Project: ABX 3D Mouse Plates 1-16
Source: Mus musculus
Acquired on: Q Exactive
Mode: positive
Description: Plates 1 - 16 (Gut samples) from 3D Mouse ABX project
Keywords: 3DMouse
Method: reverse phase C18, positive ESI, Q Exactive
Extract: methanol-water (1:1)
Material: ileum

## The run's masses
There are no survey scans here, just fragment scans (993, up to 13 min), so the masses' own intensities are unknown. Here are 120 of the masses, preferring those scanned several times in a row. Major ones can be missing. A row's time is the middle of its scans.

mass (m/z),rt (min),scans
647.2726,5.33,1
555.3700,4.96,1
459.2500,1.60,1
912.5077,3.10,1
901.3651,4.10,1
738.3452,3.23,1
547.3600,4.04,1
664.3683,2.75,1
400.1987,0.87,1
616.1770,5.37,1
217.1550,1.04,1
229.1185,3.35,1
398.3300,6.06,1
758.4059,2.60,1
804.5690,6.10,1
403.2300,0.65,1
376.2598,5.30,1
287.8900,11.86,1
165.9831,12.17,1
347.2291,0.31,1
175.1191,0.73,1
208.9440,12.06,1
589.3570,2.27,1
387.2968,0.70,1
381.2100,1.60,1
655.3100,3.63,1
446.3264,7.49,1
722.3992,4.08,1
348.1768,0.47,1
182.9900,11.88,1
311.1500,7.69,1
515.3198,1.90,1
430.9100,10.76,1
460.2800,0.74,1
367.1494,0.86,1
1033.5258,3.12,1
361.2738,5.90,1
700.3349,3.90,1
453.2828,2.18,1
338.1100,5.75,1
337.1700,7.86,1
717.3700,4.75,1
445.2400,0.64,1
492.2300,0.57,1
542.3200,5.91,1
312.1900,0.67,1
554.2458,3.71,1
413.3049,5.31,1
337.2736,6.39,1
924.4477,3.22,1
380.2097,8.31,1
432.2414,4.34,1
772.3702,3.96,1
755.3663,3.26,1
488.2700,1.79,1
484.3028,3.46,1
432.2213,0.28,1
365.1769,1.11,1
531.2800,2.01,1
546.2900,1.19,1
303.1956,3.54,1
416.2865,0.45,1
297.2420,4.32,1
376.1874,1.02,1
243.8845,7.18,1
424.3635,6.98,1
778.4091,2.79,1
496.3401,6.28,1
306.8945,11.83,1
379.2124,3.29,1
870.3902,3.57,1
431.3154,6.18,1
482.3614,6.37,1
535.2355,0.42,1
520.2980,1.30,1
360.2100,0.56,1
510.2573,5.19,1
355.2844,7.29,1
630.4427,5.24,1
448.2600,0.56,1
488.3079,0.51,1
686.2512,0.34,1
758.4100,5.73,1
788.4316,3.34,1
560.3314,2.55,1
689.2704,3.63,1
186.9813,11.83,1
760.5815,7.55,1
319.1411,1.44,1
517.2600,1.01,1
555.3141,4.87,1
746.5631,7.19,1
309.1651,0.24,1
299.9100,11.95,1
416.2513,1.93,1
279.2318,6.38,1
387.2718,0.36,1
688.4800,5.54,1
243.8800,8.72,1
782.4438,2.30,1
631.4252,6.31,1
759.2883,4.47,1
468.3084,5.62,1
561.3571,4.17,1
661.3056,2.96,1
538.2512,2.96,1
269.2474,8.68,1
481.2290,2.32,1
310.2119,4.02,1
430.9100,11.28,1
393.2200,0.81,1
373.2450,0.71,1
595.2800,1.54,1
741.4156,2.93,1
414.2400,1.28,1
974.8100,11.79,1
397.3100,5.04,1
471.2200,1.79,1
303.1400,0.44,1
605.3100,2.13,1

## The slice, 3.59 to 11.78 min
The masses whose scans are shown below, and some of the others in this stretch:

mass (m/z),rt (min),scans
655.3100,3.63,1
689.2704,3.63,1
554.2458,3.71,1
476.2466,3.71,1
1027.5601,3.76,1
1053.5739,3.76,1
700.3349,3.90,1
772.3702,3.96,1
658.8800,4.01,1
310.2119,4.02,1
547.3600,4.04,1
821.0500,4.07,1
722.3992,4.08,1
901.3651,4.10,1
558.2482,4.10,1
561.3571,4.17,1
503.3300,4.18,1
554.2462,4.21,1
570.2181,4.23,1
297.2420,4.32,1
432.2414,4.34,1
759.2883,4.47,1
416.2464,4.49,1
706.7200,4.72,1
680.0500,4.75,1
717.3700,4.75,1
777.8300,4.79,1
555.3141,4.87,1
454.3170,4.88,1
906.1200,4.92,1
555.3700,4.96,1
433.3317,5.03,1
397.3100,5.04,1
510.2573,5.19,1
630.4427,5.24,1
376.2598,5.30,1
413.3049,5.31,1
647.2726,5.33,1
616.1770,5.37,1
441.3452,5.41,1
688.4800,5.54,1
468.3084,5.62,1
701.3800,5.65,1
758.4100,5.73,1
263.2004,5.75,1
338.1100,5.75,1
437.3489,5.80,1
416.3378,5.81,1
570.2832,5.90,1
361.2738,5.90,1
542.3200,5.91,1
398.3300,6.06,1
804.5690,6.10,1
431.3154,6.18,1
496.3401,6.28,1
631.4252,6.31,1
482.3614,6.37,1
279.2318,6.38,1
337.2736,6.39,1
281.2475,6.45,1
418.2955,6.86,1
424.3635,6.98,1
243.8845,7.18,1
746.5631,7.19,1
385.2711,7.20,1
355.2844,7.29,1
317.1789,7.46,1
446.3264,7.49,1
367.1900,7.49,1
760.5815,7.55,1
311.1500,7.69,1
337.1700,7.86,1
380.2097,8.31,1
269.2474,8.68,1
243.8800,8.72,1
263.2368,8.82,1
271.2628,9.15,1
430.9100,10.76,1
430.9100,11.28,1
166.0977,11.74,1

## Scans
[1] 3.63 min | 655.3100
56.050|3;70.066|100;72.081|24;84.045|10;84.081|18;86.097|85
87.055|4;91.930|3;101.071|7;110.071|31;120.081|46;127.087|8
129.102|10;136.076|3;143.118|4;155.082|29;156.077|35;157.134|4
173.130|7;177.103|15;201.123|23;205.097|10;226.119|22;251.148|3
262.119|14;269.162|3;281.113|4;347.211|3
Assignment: Tentatively CC(C)CC(NC(=O)CNC(=O)C(Cc1ccccc1)NC(=O)CN)C(=O)NC(Cc1ccccc1)C(=O)NC(CC(=O)O)C(=O)O or a related isomer (C32H42N6O9, [M+H]+). Likely class: Polypeptides. This scan alone may not settle the call.
Possible structures for C32H42N6O9 [M+H]+ (probability):
CC(C)CC(NC(=O)CNC(=O)C(Cc1ccccc1)NC(=O)CN)C(=O)NC(Cc1ccccc1)C(=O)NC(CC(=O)O)C(=O)O 0.29
CCC(C)C(NC(=O)CNC(=O)C(Cc1ccccc1)NC(=O)CN)C(=O)NC(Cc1ccccc1)C(=O)NC(CC(=O)O)C(=O)O (in silico) 0.03
none of these 0.68
Fragment ions:
70.066 C4H8N+
72.081 C4H10N+
84.045 C4H6NO+
84.081 C5H10N+
86.097 C5H12N+
101.071 C4H9N2O+
110.071 C5H8N3+
120.081 C8H10N+
127.087 C6H11N2O+
143.118 C7H15N2O+
155.082 C7H11N2O2+
156.077 C6H10N3O2+
173.130 C8H17N2O2+
177.103 C10H13N2O+
201.123 C9H17N2O3+
205.097 C11H13N2O2+
226.119 C10H16N3O3+
262.119 C13H16N3O3+

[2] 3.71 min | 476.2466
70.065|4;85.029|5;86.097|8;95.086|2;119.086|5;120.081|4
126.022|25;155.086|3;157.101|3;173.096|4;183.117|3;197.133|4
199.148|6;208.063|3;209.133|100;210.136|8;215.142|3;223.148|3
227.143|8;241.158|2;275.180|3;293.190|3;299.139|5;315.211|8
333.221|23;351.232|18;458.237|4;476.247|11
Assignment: The ion is C26H38NO5S+. Likely class: Steroids and steroid derivatives.
Fragment ions:
85.029 C4H5O2+
86.097 C5H12N+
119.086 C9H11+
126.022 C2H8NO3S+
173.096 C12H13O+
199.148 C15H19+
209.133 C16H17+
227.143 C16H19O+
315.211 C24H27+
333.221 C24H29O+
351.232 C24H31O2+
476.247 C26H38NO5S+ precursor

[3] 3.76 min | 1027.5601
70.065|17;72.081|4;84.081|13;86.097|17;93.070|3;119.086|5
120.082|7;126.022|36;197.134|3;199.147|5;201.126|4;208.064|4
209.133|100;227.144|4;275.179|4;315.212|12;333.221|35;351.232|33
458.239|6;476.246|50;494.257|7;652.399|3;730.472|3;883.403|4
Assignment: Best ion formula, uncertain: C52H87N2O14S2+.
Fragment ions:
70.065 C4H8N+
84.081 C5H10N+
86.097 C5H12N+
119.086 C9H11+
120.082 C8H10N+
126.022 C2H8NO3S+
208.064 C7H14NO4S+
227.144 C16H19O+

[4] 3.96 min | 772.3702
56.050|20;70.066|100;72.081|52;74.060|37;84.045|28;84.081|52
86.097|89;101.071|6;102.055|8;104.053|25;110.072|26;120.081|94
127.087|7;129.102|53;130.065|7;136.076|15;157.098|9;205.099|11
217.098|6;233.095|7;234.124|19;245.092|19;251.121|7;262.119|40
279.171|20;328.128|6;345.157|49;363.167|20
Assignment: Likely formula C37H53N7O9S ([M+H]+, ion C37H54N7O9S+). Likely class: Carboxylic acids and derivatives.
Fragment ions:
56.050 C3H6N+
70.066 C4H8N+
72.081 C4H10N+
74.060 C3H8NO+
84.045 C4H6NO+
84.081 C5H10N+
86.097 C5H12N+
101.071 C4H9N2O+
102.055 C4H8NO2+
104.053 C4H10NS+
110.072 C5H8N3+
120.081 C8H10N+
127.087 C6H11N2O+
130.065 C9H8N+
136.076 C8H10NO+
157.098 C7H13N2O2+
217.098 C12H13N2O2+
234.124 C12H16N3O2+
251.121 C13H19N2OS+
262.119 C13H16N3O3+
279.171 C15H23N2O3+
328.128 C9H22N5O6S+

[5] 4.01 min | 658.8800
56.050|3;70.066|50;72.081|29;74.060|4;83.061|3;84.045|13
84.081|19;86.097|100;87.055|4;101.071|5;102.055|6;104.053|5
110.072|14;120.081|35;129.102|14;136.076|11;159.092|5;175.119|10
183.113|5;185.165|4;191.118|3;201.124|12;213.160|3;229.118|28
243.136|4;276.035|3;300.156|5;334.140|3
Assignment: Fragments with one fitting formula: 159.092 C10H11N2+, 136.076 C8H10NO+, 120.081 C8H10N+, 110.072 C5H8N3+, 102.055 C4H8NO2+, 86.097 C5H12N+, 84.081 C5H10N+, 84.045 C4H6NO+, 72.081 C4H10N+, 70.066 C4H8N+. Possible markers: 120.081 (phenylalanine immonium), 86.097 (leucine or isoleucine immonium), 84.081 (lysine or pipecolate immonium). No confident formula. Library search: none.

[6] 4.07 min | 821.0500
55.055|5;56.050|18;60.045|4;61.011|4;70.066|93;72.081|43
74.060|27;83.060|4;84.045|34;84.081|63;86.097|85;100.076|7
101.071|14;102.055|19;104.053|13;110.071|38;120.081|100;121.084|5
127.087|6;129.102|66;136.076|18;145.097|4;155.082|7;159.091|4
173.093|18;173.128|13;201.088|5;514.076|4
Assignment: Fragments with one fitting formula: 173.093 C7H13N2O3+, 155.082 C7H11N2O2+, 127.087 C6H11N2O+, 120.081 C8H10N+, 110.071 C5H8N3+, 102.055 C4H8NO2+, 101.071 C4H9N2O+, 100.076 C5H10NO+, 86.097 C5H12N+, 84.081 C5H10N+, 84.045 C4H6NO+, 74.060 C3H8NO+, 72.081 C4H10N+, 70.066 C4H8N+, 56.050 C3H6N+. Possible markers: 120.081 (phenylalanine immonium), 110.071 (histidine immonium), 86.097 (leucine or isoleucine immonium). No confident formula. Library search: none.

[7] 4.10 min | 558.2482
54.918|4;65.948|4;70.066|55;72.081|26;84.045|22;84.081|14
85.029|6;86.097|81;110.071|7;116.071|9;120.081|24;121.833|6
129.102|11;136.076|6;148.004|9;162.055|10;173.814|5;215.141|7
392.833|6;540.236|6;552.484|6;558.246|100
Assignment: Level 4: C26H32FN7O6 | [M+H]+.
Fragment ions:
70.066 C4H8N+
72.081 C4H10N+
84.045 C4H6NO+
84.081 C5H10N+
85.029 C4H5O2+
86.097 C5H12N+
110.071 C5H8N3+
116.071 C5H10NO2+
120.081 C8H10N+
136.076 C8H10NO+
148.004 C4H3FNO4+
215.141 C8H16FN6+
540.236 C26H31FN7O5+ (H2O lost)
558.246 C26H33FN7O6+ precursor

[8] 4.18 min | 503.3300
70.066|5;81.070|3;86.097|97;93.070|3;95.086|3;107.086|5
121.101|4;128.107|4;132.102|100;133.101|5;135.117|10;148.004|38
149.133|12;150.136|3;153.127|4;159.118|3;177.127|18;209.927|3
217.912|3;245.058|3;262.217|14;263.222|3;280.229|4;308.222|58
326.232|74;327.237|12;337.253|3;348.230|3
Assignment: Fragments with one fitting formula: 149.133 C11H17+, 135.117 C10H15+, 132.102 C6H14NO2+, 107.086 C8H11+, 86.097 C5H12N+, 70.066 C4H8N+. Possible markers: 86.097 (leucine or isoleucine immonium). No confident formula. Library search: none.

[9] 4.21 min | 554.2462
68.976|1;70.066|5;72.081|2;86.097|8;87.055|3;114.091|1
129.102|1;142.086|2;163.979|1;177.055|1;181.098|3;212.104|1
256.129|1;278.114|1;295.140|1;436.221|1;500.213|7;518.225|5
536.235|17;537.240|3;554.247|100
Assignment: Ion C27H34FN7O3P+; neutral C27H33FN7O3P, RDBE 15; structure open.
Fragment ions:
70.066 C4H8N+
72.081 C4H10N+
86.097 C5H12N+
278.114 C7H17N7O3P+
436.221 C19H31N7O3P+
554.247 C27H34FN7O3P+ precursor

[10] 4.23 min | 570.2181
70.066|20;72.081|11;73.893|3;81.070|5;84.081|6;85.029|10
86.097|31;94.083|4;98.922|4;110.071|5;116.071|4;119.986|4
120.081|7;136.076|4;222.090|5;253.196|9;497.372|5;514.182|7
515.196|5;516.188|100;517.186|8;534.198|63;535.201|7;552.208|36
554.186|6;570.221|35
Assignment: Formula only (level 4): ion C26H36NO13+; adduct uncertain.
Fragment ions:
70.066 C4H8N+
72.081 C4H10N+
81.070 C6H9+
84.081 C5H10N+
85.029 C4H5O2+
86.097 C5H12N+
116.071 C5H10NO2+
120.081 C8H10N+
136.076 C8H10NO+
253.196 C19H25+
516.188 C26H30NO10+ (3 H2O lost)
534.198 C26H32NO11+ (2 H2O lost)
552.208 C26H34NO12+ (H2O lost)
554.186 C25H32NO13+ (CH4 lost)
570.221 C26H36NO13+ precursor

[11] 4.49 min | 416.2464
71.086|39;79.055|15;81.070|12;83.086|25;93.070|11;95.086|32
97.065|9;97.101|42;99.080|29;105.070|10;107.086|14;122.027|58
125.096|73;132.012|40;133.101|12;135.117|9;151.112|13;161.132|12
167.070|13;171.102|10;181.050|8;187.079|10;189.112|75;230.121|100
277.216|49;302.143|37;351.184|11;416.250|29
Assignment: Best ion formula, uncertain: C21H38NO5S+.
Fragment ions:
71.086 C5H11+
79.055 C6H7+
81.070 C6H9+
83.086 C6H11+
93.070 C7H9+
95.086 C7H11+
97.065 C6H9O+
97.101 C7H13+
99.080 C6H11O+
105.070 C8H9+
107.086 C8H11+
122.027 C3H8NO2S+
125.096 C8H13O+
132.012 C4H6NO2S+
133.101 C10H13+
135.117 C10H15+
151.112 C10H15O+
161.132 C12H17+
167.070 C9H11O3+
171.102 C9H15O3+
181.050 C9H9O4+
187.079 C9H15O2S+
189.112 C9H17O4+
230.121 C11H20NO2S+
277.216 C18H29O2+
302.143 C14H24NO4S+
416.250 C21H38NO5S+ precursor

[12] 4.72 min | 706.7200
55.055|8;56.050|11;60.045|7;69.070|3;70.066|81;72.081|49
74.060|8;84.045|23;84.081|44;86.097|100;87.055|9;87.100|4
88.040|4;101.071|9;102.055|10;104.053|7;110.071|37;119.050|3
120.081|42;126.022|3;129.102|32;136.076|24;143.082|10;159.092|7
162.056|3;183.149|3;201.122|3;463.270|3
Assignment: Fragments with one fitting formula: 159.092 C10H11N2+, 143.082 C6H11N2O2+, 136.076 C8H10NO+, 120.081 C8H10N+, 110.071 C5H8N3+, 102.055 C4H8NO2+, 101.071 C4H9N2O+, 87.055 C3H7N2O+, 86.097 C5H12N+, 84.081 C5H10N+, 84.045 C4H6NO+, 74.060 C3H8NO+, 72.081 C4H10N+, 70.066 C4H8N+, 60.045 C2H6NO+, 56.050 C3H6N+, 55.055 C4H7+. Possible markers: 136.076 (tyrosine immonium), 120.081 (phenylalanine immonium), 110.071 (histidine immonium). Formula candidates: C50H92N+ 0.23; C45H92N3O2+ 0.16. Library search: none.

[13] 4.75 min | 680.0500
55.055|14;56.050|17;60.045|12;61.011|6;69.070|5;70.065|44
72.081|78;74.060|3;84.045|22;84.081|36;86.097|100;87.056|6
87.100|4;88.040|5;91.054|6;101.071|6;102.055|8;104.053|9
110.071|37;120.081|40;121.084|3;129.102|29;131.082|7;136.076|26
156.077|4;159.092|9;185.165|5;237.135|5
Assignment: Fragments with one fitting formula: 159.092 C10H11N2+, 136.076 C8H10NO+, 131.082 C5H11N2O2+, 120.081 C8H10N+, 110.071 C5H8N3+, 102.055 C4H8NO2+, 101.071 C4H9N2O+, 91.054 C7H7+, 87.056 C3H7N2O+, 86.097 C5H12N+, 84.081 C5H10N+, 84.045 C4H6NO+, 72.081 C4H10N+, 70.065 C4H8N+, 69.070 C5H9+, 60.045 C2H6NO+, 56.050 C3H6N+, 55.055 C4H7+. Possible markers: 136.076 (tyrosine immonium), 120.081 (phenylalanine immonium), 110.071 (histidine immonium). No confident formula. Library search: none.

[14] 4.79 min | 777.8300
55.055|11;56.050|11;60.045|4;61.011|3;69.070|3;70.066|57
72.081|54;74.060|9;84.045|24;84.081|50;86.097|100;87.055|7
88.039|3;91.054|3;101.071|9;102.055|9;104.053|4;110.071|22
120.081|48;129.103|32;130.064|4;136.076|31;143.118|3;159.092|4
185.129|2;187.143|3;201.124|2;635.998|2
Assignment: Fragments with one fitting formula: 136.076 C8H10NO+, 120.081 C8H10N+, 110.071 C5H8N3+, 102.055 C4H8NO2+, 101.071 C4H9N2O+, 87.055 C3H7N2O+, 86.097 C5H12N+, 84.081 C5H10N+, 84.045 C4H6NO+, 74.060 C3H8NO+, 72.081 C4H10N+, 70.066 C4H8N+, 56.050 C3H6N+, 55.055 C4H7+. Possible markers: 136.076 (tyrosine immonium), 120.081 (phenylalanine immonium), 110.071 (histidine immonium). No confident formula. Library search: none.

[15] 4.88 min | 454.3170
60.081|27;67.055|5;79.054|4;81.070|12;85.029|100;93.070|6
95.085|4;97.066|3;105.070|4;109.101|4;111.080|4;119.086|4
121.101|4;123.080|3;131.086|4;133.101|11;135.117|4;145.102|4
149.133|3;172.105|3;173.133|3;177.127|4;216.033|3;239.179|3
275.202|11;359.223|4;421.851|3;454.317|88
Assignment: [M+H]+ of CAR 18:3;O2, C25H43NO6 (rule-based lipid annotation).
Fragment ions:
60.081 C3H10N+
67.055 C5H7+
79.054 C6H7+
81.070 C6H9+
85.029 C4H5O2+
93.070 C7H9+
95.085 C7H11+
131.086 C10H11+
133.101 C10H13+
145.102 C11H13+
177.127 C12H17O+
275.202 C18H27O2+
454.317 C25H44NO6+ precursor

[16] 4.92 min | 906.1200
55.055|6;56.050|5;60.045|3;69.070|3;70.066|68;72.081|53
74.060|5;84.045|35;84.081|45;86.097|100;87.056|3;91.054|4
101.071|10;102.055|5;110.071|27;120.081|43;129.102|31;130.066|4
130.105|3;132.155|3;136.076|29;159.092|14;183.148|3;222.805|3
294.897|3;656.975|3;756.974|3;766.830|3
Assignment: Fragments with one fitting formula: 159.092 C10H11N2+, 136.076 C8H10NO+, 120.081 C8H10N+, 110.071 C5H8N3+, 102.055 C4H8NO2+, 101.071 C4H9N2O+, 86.097 C5H12N+, 84.081 C5H10N+, 84.045 C4H6NO+, 72.081 C4H10N+, 70.066 C4H8N+, 56.050 C3H6N+, 55.055 C4H7+. Possible markers: 136.076 (tyrosine immonium), 120.081 (phenylalanine immonium), 110.071 (histidine immonium). No confident formula. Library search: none.

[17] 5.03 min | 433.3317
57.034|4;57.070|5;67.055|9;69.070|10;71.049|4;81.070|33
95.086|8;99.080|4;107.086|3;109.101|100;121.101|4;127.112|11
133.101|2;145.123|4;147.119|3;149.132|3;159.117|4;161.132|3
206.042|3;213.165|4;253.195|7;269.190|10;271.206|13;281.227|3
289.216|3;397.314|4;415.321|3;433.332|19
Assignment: The ion is C27H45O4+. Likely class: Steroids and steroid derivatives.
Fragment ions:
57.070 C4H9+
67.055 C5H7+
69.070 C5H9+
81.070 C6H9+
95.086 C7H11+
109.101 C8H13+
127.112 C8H15O+
145.123 C8H17O2+
159.117 C12H15+
271.206 C19H27O+
433.332 C27H45O4+ precursor

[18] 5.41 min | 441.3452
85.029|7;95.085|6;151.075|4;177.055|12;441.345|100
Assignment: The ion is C26H46N2NaO2+. This ion alone may not settle the call.
Fragment ions:
85.029 C4H5O2+
95.085 C7H11+
151.075 C9H11O2+
441.345 C26H46N2NaO2+ precursor

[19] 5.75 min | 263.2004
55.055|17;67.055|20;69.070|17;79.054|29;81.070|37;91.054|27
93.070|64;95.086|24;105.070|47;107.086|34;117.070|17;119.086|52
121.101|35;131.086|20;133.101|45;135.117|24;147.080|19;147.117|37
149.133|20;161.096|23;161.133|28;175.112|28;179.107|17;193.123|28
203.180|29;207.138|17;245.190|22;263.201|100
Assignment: The ion is C17H27O2+.
Fragment ions:
55.055 C4H7+
67.055 C5H7+
69.070 C5H9+
79.054 C6H7+
81.070 C6H9+
91.054 C7H7+
93.070 C7H9+
95.086 C7H11+
105.070 C8H9+
107.086 C8H11+
117.070 C9H9+
119.086 C9H11+
121.101 C9H13+
131.086 C10H11+
133.101 C10H13+
135.117 C10H15+
147.080 C10H11O+
147.117 C11H15+
149.133 C11H17+
161.096 C11H13O+
161.133 C12H17+
175.112 C12H15O+ (C5H12O lost)
179.107 C11H15O2+ (C6H12 lost)
193.123 C12H17O2+ (C5H10 lost)
203.180 C15H23+ (C2H4O2 lost)
207.138 C13H19O2+ (C4H8 lost)
245.190 C17H25O+ (H2O lost)
263.201 C17H27O2+ precursor

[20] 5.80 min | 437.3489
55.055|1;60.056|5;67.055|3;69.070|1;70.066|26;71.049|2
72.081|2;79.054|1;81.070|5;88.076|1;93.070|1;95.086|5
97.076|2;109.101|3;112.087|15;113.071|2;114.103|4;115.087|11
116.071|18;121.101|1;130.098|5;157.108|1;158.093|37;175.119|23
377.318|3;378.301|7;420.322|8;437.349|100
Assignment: Likely formula C24H44N4O3 ([M+H]+, ion C24H45N4O3+). Likely class: Carboxylic acids and derivatives.
Fragment ions:
67.055 C5H7+
70.066 C4H8N+
71.049 C4H7O+
72.081 C4H10N+
81.070 C6H9+
95.086 C7H11+
97.076 C5H9N2+
109.101 C8H13+
112.087 C5H10N3+
113.071 C5H9N2O+
114.103 C5H12N3+
115.087 C5H11N2O+
116.071 C5H10NO2+
130.098 C5H12N3O+
158.093 C6H12N3O2+
175.119 C6H15N4O2+
377.318 C23H41N2O2+ (CH4N2O lost)
378.301 C23H40NO3+ (CH5N3 lost)
420.322 C24H42N3O3+ (NH3 lost)
437.349 C24H45N4O3+ precursor

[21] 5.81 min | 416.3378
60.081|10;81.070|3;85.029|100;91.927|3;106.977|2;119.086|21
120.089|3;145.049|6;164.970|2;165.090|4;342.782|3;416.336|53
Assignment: Fragments are those of a acylcarnitine. Mass fits CAR 16:0;O, C23H45NO5, as [M+H]+.
Fragment ions:
60.081 C3H10N+
85.029 C4H5O2+
119.086 C9H11+
145.049 C6H9O4+
416.336 C23H46NO5+ precursor

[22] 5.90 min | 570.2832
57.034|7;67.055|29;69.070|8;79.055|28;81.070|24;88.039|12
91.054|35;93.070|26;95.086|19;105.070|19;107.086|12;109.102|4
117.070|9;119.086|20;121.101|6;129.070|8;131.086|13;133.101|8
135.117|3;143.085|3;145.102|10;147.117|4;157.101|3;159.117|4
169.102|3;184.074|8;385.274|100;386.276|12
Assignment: C28H44NO9P, [M+H]+: LPS 22:6 or an isomer (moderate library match). Compound class: lysophosphatidylserine.
Fragment ions:
91.054 C7H7+
93.070 C7H9+
95.086 C7H11+
105.070 C8H9+
107.086 C8H11+
109.102 C8H13+
117.070 C9H9+
119.086 C9H11+
121.101 C9H13+
129.070 C10H9+
131.086 C10H11+
133.101 C10H13+
135.117 C10H15+
143.085 C11H11+
145.102 C11H13+
147.117 C11H15+
157.101 C12H13+
159.117 C12H15+
169.102 C13H13+
385.274 C25H37O3+

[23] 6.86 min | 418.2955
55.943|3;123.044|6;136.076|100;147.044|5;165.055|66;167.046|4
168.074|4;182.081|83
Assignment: Likely formula C25H39NO4 ([M+H]+, ion C25H40NO4+). Likely class: Carboxylic acids and derivatives.
Fragment ions:
123.044 C7H7O2+
136.076 C8H10NO+
147.044 C9H7O2+
165.055 C9H9O3+
182.081 C9H12NO3+

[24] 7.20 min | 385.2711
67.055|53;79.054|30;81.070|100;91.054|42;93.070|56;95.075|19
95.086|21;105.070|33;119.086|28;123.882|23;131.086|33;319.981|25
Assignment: Fragments with one fitting formula: 131.086 C10H11+, 119.086 C9H11+, 105.070 C8H9+, 95.086 C7H11+, 93.070 C7H9+, 91.054 C7H7+, 81.070 C6H9+, 79.054 C6H7+, 67.055 C5H7+. Possible markers: 91.054 (benzyl or tropylium). Formula candidates: C23H38NaO3+ 0.44; C20H37N2O5+ 0.12. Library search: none.

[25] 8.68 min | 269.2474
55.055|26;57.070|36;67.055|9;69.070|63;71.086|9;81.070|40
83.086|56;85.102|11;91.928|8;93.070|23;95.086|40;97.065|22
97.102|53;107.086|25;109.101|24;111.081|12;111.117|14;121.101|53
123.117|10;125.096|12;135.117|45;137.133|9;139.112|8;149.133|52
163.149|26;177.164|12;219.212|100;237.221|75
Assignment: The ion is C17H33O2+. Likely class: Fatty Acyls.
Possible structures for C17H34O3 [M+H-H2O]+ (probability):
methyl 7-hydroxyhexadecanoate, CCCCCCCCCC(O)CCCCCC(=O)OC 0.07
methyl 10-hydroxyhexadecanoate, CCCCCCC(O)CCCCCCCCC(=O)OC 0.07
methyl 8-hydroxyhexadecanoate, CCCCCCCCC(O)CCCCCCC(=O)OC 0.06
methyl 6-hydroxyhexadecanoate, CCCCCCCCCCC(O)CCCCC(=O)OC 0.05
methyl 9-hydroxyhexadecanoate, CCCCCCCC(O)CCCCCCCC(=O)OC 0.03
none of these 0.72
Fragment ions:
55.055 C4H7+
57.070 C4H9+
67.055 C5H7+
69.070 C5H9+
71.086 C5H11+
81.070 C6H9+
83.086 C6H11+
85.102 C6H13+
93.070 C7H9+
95.086 C7H11+
97.065 C6H9O+
97.102 C7H13+
107.086 C8H11+
109.101 C8H13+
111.081 C7H11O+
111.117 C8H15+
121.101 C9H13+
123.117 C9H15+
125.096 C8H13O+
135.117 C10H15+
137.133 C10H17+
139.112 C9H15O+
219.212 C16H27+
237.221 C16H29O+ (CH4O lost)

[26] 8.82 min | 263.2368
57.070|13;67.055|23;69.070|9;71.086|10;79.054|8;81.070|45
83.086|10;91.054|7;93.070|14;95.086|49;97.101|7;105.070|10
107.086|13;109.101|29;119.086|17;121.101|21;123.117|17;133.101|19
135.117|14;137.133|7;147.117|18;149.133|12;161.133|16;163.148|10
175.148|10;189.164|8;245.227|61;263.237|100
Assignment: The ion is C18H31O+. Likely class: Fatty Acyls.
Fragment ions:
57.070 C4H9+
67.055 C5H7+
69.070 C5H9+
71.086 C5H11+
79.054 C6H7+
81.070 C6H9+
83.086 C6H11+
91.054 C7H7+
93.070 C7H9+
95.086 C7H11+
97.101 C7H13+
105.070 C8H9+
107.086 C8H11+
109.101 C8H13+
119.086 C9H11+
121.101 C9H13+
123.117 C9H15+
133.101 C10H13+
135.117 C10H15+
137.133 C10H17+
147.117 C11H15+
149.133 C11H17+
161.133 C12H17+
163.148 C12H19+
175.148 C13H19+ (C5H12O lost)
189.164 C14H21+ (C4H10O lost)
245.227 C18H29+ (H2O lost)
263.237 C18H31O+ precursor

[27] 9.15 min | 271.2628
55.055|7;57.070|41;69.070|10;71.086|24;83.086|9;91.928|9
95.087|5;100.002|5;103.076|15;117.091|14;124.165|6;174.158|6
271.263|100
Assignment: Likely formula C17H34O2 ([M+H]+, ion C17H35O2+). Likely class: Fatty Acyls.
Fragment ions:
55.055 C4H7+
57.070 C4H9+
69.070 C5H9+
71.086 C5H11+
83.086 C6H11+
95.087 C7H11+
103.076 C5H11O2+
117.091 C6H13O2+
271.263 C17H35O2+ precursor

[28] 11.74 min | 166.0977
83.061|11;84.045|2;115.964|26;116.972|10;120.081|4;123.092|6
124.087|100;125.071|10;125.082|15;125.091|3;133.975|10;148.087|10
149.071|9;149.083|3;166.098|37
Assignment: Likely formula C8H11N3O ([M+H]+, ion C8H12N3O+). Likely class: Organonitrogen compounds.
Possible structures for C8H11N3O [M+H]+ (probability):
N-(4,6-dimethylpyrimidin-2-yl)acetamide, CC(=O)Nc1nc(C)cc(C)n1 0.05
N-(2,5-dimethylpyrimidin-4-yl)acetamide, CC(=O)Nc1nc(C)ncc1C (in silico) 0.05
none of these 0.90
Fragment ions:
83.061 C4H7N2+ (C4H5NO lost)
123.092 C7H11N2+ (HNCO lost)
124.087 C6H10N3+ (C2H2O lost)
125.071 C6H9N2O+ (C2H3N lost)
148.087 C8H10N3+ (H2O lost)
149.071 C8H9N2O+ (NH3 lost)
166.098 C8H12N3O+ precursor

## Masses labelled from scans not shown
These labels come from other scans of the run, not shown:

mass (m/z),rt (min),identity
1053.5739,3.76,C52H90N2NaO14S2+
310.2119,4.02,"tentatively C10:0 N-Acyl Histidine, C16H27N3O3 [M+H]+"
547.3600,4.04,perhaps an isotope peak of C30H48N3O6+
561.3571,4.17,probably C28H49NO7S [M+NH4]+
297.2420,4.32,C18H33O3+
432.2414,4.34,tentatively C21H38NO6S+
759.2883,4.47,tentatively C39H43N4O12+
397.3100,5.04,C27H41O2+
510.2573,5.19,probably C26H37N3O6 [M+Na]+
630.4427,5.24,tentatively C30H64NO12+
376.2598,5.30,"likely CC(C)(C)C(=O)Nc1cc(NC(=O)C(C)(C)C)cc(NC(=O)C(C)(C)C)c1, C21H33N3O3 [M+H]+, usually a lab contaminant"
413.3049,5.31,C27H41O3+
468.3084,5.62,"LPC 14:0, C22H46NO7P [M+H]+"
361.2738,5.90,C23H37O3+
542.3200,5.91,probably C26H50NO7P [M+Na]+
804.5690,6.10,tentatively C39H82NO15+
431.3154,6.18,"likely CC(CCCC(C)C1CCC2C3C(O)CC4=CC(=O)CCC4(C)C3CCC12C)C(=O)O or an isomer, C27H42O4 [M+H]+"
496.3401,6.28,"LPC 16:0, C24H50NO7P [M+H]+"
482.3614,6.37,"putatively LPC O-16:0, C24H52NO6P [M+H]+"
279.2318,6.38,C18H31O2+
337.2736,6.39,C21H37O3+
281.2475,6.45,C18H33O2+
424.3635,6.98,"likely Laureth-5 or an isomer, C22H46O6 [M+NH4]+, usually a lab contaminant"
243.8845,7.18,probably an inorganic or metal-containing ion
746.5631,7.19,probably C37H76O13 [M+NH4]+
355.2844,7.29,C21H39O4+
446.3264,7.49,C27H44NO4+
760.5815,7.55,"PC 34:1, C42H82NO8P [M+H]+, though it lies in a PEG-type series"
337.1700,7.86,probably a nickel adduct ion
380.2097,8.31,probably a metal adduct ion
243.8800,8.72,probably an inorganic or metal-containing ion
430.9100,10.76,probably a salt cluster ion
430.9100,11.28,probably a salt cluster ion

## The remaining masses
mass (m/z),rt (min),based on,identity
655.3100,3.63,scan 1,"tentatively CC(C)CC(NC(=O)CNC(=O)C(Cc1ccccc1)NC(=O)CN)C(=O)NC(Cc1ccccc1)C(=O)NC(CC(=O)O)C(=O)O or an isomer, C32H42N6O9 [M+H]+"
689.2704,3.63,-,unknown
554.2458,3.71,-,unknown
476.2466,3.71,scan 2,C26H38NO5S+
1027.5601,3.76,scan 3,tentatively C52H87N2O14S2+
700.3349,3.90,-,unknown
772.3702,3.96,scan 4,probably C37H53N7O9S [M+H]+
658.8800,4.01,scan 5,unknown
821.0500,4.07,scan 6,unknown
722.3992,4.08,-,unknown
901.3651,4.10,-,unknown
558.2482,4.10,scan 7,probably C26H32FN7O6 [M+H]+
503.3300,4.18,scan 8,unknown
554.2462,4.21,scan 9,C27H34FN7O3P+
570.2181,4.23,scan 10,C26H36NO13+
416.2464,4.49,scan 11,tentatively C21H38NO5S+
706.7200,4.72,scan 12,unknown
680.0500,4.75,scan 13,unknown
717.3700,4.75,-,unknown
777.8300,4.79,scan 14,unknown
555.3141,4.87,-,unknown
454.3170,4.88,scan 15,"CAR 18:3;O2, C25H43NO6 [M+H]+"
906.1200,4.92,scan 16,unknown
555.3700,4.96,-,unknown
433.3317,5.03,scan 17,C27H45O4+
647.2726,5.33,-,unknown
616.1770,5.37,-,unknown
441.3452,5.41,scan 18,probably C26H46N2NaO2+
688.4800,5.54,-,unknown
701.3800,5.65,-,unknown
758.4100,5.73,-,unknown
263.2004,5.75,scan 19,C17H27O2+
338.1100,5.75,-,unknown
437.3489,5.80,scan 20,probably C24H44N4O3 [M+H]+
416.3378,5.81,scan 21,"CAR 16:0;O, C23H45NO5 [M+H]+"
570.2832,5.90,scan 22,"tentatively LPS 22:6 or an isomer, C28H44NO9P [M+H]+"
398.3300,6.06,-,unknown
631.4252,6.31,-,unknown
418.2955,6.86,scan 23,probably C25H39NO4 [M+H]+
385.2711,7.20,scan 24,unknown
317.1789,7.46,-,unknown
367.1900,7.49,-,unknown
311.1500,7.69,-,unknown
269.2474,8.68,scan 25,C17H33O2+
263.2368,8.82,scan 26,C18H31O+
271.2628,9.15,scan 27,probably C17H34O2 [M+H]+
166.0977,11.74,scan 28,probably C8H11N3O [M+H]+